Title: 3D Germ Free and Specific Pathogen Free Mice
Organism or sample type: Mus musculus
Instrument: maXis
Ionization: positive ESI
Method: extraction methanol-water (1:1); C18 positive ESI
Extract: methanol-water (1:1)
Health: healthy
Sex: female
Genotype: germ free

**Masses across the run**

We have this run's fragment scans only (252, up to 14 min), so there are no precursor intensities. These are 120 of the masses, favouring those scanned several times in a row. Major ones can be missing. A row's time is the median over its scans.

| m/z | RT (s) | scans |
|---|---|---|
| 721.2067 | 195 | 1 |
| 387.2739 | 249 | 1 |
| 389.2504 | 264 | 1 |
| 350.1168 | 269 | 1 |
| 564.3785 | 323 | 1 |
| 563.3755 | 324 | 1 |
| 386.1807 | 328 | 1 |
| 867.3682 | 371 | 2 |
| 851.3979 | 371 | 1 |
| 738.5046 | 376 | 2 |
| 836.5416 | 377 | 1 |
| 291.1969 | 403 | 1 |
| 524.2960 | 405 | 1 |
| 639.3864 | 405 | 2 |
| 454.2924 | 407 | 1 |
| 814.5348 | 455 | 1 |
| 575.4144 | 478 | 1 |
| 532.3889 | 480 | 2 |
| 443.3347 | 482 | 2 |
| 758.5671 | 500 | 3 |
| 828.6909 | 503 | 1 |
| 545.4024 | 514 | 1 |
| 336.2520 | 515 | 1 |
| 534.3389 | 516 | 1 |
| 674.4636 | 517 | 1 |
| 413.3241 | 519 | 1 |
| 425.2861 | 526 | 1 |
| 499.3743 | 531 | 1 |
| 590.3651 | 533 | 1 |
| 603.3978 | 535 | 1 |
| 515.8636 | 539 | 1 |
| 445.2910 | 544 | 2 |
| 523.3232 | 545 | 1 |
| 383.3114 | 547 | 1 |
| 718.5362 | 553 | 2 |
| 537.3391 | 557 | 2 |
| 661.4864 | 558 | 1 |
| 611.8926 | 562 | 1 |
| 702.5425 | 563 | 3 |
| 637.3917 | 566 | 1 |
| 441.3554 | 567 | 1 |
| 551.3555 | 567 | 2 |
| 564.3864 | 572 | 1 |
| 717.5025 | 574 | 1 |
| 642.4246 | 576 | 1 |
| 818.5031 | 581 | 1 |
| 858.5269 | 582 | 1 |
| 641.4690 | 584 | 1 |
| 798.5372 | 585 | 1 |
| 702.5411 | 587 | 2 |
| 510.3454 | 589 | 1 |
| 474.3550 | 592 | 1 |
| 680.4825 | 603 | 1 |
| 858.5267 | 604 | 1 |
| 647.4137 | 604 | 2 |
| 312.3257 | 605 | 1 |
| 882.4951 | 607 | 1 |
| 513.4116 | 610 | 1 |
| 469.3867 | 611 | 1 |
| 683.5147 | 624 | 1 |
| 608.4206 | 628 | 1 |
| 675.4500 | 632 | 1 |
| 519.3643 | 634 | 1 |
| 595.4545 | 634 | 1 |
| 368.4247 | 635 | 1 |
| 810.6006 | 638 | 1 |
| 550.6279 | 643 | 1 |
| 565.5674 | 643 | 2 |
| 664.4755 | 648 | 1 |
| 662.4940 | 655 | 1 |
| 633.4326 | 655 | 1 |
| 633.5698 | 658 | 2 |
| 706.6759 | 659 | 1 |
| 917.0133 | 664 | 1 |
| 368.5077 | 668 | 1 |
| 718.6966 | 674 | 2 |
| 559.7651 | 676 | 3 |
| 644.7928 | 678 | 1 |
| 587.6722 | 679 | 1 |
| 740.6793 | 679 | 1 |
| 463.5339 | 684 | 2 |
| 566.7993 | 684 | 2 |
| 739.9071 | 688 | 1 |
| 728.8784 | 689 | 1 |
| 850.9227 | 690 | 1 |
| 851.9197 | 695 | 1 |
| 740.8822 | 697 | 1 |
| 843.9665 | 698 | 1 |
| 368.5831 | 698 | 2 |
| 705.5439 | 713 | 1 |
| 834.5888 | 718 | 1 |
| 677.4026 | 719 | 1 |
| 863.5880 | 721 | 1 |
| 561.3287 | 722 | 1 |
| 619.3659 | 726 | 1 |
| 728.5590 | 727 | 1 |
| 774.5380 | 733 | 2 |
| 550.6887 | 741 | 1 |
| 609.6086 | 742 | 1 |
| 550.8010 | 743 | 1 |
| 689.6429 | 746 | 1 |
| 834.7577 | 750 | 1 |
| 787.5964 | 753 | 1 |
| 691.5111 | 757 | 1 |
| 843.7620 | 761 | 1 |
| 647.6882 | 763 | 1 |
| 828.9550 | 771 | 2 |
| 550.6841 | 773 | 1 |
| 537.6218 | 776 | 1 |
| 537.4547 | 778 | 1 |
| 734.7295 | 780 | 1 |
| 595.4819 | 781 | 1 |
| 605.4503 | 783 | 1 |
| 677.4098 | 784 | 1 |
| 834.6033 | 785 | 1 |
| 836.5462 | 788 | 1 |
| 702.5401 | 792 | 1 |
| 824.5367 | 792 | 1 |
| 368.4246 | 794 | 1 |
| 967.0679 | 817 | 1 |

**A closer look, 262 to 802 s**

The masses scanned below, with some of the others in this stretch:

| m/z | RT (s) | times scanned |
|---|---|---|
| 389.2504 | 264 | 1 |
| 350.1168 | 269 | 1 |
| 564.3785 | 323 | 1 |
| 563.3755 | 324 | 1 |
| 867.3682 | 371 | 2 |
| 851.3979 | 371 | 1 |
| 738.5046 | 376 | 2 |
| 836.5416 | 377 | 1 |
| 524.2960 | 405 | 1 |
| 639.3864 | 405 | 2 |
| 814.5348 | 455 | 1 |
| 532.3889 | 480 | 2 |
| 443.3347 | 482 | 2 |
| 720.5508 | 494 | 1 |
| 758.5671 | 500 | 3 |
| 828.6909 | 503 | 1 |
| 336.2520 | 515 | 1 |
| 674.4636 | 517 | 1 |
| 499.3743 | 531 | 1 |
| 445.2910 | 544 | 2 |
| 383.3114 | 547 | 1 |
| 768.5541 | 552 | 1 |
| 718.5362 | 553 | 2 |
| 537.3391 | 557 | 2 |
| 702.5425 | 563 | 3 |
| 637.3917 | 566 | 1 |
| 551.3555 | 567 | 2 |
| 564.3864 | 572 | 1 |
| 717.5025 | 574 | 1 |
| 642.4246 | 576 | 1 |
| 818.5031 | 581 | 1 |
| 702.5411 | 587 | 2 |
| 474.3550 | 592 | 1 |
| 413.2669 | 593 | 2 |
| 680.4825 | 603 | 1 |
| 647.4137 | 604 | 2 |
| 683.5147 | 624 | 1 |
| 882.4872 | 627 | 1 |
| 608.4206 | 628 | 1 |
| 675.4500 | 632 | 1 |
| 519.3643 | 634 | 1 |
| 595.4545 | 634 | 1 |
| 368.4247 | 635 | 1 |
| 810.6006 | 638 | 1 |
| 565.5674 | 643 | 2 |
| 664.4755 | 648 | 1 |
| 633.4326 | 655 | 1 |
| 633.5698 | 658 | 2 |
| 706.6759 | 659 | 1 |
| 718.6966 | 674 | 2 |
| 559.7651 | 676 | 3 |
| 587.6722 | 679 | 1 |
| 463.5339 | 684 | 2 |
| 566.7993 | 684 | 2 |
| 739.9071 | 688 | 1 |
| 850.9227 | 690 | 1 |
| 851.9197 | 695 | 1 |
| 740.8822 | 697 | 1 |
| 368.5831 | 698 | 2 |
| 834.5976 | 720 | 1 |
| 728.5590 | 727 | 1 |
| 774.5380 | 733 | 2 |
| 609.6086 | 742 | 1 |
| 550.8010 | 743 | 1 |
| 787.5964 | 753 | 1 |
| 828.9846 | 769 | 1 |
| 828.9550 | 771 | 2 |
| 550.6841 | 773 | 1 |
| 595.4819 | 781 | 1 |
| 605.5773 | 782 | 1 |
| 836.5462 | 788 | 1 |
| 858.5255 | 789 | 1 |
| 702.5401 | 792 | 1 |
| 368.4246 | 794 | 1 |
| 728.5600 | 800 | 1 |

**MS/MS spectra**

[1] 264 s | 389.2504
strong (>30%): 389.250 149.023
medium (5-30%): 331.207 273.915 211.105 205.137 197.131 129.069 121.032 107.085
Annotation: Fragments with one fitting formula: 129.069 C10H9+, 107.085 C8H11+. No formula scored well. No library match.

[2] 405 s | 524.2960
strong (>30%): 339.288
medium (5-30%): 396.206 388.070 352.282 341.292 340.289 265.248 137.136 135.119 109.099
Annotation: Ion formula C24H47NO9P+; adduct and structure open. Confidence 0.92. Likely class: Glycerophospholipids.
Assigned peaks:
339.288 C21H39O3+
396.206 C21H33O5P+•

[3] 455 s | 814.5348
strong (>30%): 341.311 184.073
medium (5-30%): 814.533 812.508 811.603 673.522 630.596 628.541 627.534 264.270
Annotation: Formula only (level 4): ion C47H77NO8P+; adduct uncertain.
Assigned peaks:
184.073 C5H15NO4P+
264.270 C18H34N+
627.534 C41H71O4+
630.596 C45H76N+
673.522 C45H69O4+
814.533 precursor

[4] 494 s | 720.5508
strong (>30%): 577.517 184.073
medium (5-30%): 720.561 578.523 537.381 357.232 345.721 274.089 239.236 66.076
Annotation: Tentative composition C39H79NO8P+. Confidence 0.81. Likely class: Glycerophospholipids.
Assigned peaks:
184.073 C5H15NO4P+
239.236 C16H31O+
577.517 C37H69O4+
720.561 precursor

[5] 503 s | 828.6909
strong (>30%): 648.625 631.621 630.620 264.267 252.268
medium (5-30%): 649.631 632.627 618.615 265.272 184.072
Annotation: Likely formula C48H93NO9 ([M+H]+, ion C48H94NO9+). Confidence 0.90.
Structure candidates for C48H93NO9 [M+H]+, most likely first:
CCCCCCCCCCCCCC=CC(O)C(COC1OC(CO)C(O)C(O)C1O)NC(=O)OCCCCCCCCCCCCCCCCCCCCCCC, p=7%
something else, p=93%
Assigned peaks:
252.268 C17H34N+
264.267 C18H34N+
618.615 C41H80NO2+
630.620 C42H80NO2+
631.621 C46H79+
632.627 C46H80+•
648.625 C42H82NO3+

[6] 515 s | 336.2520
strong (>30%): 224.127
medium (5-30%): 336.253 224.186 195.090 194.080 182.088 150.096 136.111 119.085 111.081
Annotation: Ion formula C20H34NO3+; adduct and structure open. Confidence 0.98.
Assigned peaks:
111.081 C7H11O+
119.085 C9H11+
136.111 C9H14N+
194.080 C10H12NO3+
195.090 C10H13NO3+•
224.127 C12H18NO3+
336.253 precursor

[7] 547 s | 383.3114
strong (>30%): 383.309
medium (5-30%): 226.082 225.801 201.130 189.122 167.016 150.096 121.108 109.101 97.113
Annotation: Fragments with one fitting formula: 109.101 C8H13+. No formula scored well. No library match.

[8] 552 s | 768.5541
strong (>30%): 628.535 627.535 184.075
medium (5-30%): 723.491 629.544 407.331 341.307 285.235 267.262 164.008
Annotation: Ion formula C43H79NO8P+; adduct and structure open. Confidence 0.99. Likely class: Glycerophospholipids.
Assigned peaks:
184.075 C12H10NO+
341.307 C21H41O3+
627.535 C41H71O4+
723.491 C41H72O8P+

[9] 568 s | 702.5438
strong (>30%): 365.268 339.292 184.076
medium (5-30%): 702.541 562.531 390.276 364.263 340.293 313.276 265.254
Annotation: Likely formula C39H76NO7P ([M+H]+, ion C39H77NO7P+). Confidence 0.74. Likely class: Glycerophospholipids.
Assigned peaks:
184.076 C12H10NO+
265.254 C18H33O+
313.276 C22H35N+•
339.292 C24H37N+•
365.268 C22H37O4+
390.276 C20H41NO4P+
562.531 C33H73NO3P+
702.541 precursor

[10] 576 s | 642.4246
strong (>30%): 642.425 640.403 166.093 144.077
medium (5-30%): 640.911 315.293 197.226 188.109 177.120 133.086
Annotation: No formula scored well. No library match.

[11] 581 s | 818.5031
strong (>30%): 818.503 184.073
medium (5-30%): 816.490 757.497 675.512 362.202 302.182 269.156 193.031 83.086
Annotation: Fragments with one fitting formula: 83.086 C6H11+. No formula scored well. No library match.

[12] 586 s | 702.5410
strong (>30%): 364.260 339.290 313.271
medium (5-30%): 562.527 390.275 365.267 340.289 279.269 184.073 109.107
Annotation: Ion formula C39H77NO7P+; adduct and structure open. Confidence 0.99. Likely class: Glycerophospholipids.
Assigned peaks:
184.073 C5H15NO4P+
279.269 C19H35O+
339.290 C21H39O3+
364.260 C18H39NO4P+
365.267 C22H37O4+
390.275 C20H41NO4P+

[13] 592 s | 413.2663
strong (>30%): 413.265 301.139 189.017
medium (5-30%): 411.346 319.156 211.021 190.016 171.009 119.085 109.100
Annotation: Ion formula C24H38NaO4+; adduct and structure open.

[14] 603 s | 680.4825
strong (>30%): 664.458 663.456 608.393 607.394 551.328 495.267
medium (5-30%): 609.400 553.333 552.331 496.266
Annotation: Likely Tris(2,4-di-tert-butylphenyl)phosphate, CC(C)(C)c1ccc(OP(=O)(Oc2ccc(C(C)(C)C)cc2C(C)(C)C)Oc2ccc(C(C)(C)C)cc2C(C)(C)C)c(C(C)(C)C)c1 (C42H63O4P, [M+NH4]+). Confidence 0.72. Likely class: Organic phosphoric acids and derivatives.
Structure candidates for C42H63O4P [M+NH4]+, most likely first:
Tris(2,4-di-tert-butylphenyl)phosphate, CC(C)(C)c1ccc(OP(=O)(Oc2ccc(C(C)(C)C)cc2C(C)(C)C)Oc2ccc(C(C)(C)C)cc2C(C)(C)C)c(C(C)(C)C)c1, p=72%
something else, p=28%
Assigned peaks:
495.267 C30H40O4P+
551.328 C34H48O4P+
607.394 C38H56O4P+
663.456 C42H64O4P+
664.458 C42H65O4P+•

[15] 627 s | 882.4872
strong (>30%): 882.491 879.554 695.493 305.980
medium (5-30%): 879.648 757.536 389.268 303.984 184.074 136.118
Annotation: No formula scored well. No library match.

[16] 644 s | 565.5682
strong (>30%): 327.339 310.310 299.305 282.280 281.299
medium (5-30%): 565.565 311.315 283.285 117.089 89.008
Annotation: Tentative composition C36H73N2O2+.

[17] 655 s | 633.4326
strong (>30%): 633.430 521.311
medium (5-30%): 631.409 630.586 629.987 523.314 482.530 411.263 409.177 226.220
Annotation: Tentative composition C35H62NaO8+.

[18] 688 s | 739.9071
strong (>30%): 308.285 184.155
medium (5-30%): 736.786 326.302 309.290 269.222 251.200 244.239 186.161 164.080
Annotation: No formula scored well. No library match.

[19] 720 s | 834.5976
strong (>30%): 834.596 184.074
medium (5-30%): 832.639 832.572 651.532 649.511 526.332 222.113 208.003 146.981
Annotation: Likely the lipid PC 40:6 (C48H84NO8P, [M+H]+). Confidence 0.75.
Assigned peaks:
184.074 C5H15NO4P+
222.113 C12H16NO3+
526.332 C28H49NO6P+
834.596 precursor

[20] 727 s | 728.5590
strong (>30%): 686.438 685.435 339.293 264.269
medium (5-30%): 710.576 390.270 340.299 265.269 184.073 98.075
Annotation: Likely formula C41H78NO7P ([M+H]+, ion C41H79NO7P+).

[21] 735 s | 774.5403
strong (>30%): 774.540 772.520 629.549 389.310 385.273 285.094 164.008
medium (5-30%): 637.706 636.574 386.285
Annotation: Tentative composition C45H77NO7P+.

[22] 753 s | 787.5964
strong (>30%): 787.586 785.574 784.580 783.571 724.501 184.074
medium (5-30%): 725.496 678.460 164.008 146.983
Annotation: Tentative composition C43H84N2O8P+.

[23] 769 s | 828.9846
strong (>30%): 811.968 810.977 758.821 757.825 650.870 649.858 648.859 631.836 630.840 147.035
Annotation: Losses from the precursor: H2O to 810.977. No formula scored well. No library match.

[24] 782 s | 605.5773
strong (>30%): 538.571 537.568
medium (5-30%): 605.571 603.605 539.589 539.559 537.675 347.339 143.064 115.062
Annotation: Likely inorganic or metal-containing ion. Confidence 0.65.

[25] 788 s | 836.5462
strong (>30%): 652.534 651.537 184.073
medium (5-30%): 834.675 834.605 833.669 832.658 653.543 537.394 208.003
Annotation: Lipid: PS 40:6 (C46H78NO10P, [M+H]+).

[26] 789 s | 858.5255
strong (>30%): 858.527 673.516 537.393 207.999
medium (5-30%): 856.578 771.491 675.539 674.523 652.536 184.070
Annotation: Elutes with scan 25, and the two masses fit one molecule, C46H78NO10P, as [M+H]+ there and [M+Na]+ here. A weak lead: PS 40:6, C46H78NO10P, [M+Na]+. Confidence 0.57.

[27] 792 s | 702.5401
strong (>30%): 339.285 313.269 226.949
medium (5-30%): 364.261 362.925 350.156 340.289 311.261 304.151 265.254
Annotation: Tentative composition C39H77NO7P+. Some main peaks are unassigned, so the spectrum may be mixed.

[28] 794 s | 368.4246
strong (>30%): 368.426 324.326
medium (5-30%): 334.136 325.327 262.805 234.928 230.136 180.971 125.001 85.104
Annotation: Tentative composition C25H54N+.

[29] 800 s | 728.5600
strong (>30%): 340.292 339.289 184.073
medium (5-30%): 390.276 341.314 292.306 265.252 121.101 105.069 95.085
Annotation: Ion formula C41H79NO7P+; adduct and structure open. Confidence 0.97. Likely class: Glycerophospholipids.
Assigned peaks:
95.085 C7H11+
105.069 C8H9+
121.101 C9H13+
184.073 C5H15NO4P+
265.252 C18H33O+
339.289 C21H39O3+
390.276 C20H41NO4P+

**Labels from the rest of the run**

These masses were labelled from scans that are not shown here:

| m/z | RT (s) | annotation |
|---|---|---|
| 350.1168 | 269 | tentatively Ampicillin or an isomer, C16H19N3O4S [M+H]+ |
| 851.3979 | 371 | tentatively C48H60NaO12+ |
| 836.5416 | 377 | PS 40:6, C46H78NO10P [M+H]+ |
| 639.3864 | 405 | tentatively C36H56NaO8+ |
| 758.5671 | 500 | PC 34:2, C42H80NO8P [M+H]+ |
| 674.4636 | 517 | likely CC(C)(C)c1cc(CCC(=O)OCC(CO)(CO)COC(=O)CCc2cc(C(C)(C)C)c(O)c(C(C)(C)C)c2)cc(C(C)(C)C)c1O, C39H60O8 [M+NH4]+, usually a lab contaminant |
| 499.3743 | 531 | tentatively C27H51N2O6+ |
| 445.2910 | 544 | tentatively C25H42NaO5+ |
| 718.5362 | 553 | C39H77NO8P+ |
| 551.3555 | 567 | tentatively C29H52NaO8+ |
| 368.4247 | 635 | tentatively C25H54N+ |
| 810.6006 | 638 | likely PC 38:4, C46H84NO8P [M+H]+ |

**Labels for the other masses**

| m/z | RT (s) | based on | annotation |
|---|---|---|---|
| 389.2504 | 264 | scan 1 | unknown |
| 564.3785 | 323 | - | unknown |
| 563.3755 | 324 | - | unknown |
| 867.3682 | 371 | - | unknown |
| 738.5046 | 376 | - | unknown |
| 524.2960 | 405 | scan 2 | C24H47NO9P+ |
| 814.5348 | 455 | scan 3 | C47H77NO8P+ |
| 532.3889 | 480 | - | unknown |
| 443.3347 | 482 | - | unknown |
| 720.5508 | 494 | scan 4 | tentatively C39H79NO8P+ |
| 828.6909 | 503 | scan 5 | probably C48H93NO9 [M+H]+ |
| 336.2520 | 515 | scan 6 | C20H34NO3+ |
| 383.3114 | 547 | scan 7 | unknown |
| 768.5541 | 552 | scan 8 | C43H79NO8P+ |
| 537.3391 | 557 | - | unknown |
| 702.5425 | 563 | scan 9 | probably C39H76NO7P [M+H]+ |
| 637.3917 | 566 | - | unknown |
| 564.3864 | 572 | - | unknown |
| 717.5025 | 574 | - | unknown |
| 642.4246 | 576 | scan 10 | unknown |
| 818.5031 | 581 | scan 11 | unknown |
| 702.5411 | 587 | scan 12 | C39H77NO7P+ |
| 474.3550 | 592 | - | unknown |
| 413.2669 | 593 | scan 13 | probably C24H38NaO4+ |
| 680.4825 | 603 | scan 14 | likely Tris(2,4-di-tert-butylphenyl)phosphate, C42H63O4P [M+NH4]+, usually a lab contaminant |
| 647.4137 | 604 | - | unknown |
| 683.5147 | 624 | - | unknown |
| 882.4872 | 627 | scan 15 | unknown |
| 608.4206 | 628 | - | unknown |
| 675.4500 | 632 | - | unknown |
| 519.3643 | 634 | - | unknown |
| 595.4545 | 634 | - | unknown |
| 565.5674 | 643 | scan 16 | tentatively C36H73N2O2+ |
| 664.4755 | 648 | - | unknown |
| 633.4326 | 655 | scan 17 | tentatively C35H62NaO8+ |
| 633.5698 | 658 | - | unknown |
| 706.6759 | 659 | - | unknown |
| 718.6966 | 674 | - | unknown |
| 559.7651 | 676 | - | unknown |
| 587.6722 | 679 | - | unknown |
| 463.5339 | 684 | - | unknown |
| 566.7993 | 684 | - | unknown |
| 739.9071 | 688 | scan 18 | unknown |
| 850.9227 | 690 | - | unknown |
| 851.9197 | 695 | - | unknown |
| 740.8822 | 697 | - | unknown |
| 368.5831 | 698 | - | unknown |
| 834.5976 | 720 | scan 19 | likely PC 40:6, C48H84NO8P [M+H]+ |
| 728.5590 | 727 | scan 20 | probably C41H78NO7P [M+H]+ |
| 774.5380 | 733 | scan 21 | tentatively C45H77NO7P+ |
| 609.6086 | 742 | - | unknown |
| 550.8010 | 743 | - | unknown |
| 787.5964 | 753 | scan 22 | tentatively C43H84N2O8P+ |
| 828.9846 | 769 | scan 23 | unknown |
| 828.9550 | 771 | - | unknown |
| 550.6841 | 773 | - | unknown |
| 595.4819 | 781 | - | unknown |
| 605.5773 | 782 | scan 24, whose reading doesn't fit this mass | unknown |
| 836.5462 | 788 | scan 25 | PS 40:6, C46H78NO10P [M+H]+ |
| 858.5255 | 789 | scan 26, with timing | probably [M+Na]+ of the molecule that gives 836.5462 (PS 40:6) |
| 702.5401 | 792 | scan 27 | tentatively C39H77NO7P+ (the spectrum may be mixed) |
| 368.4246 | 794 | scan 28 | tentatively C25H54N+ |
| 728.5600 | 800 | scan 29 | C41H79NO7P+ |

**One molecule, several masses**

- At 788 s, 2 masses probably come from one molecule, PS 40:6 (C46H78NO10P): 836.5462 [M+H]+ and 858.5255 [M+Na]+.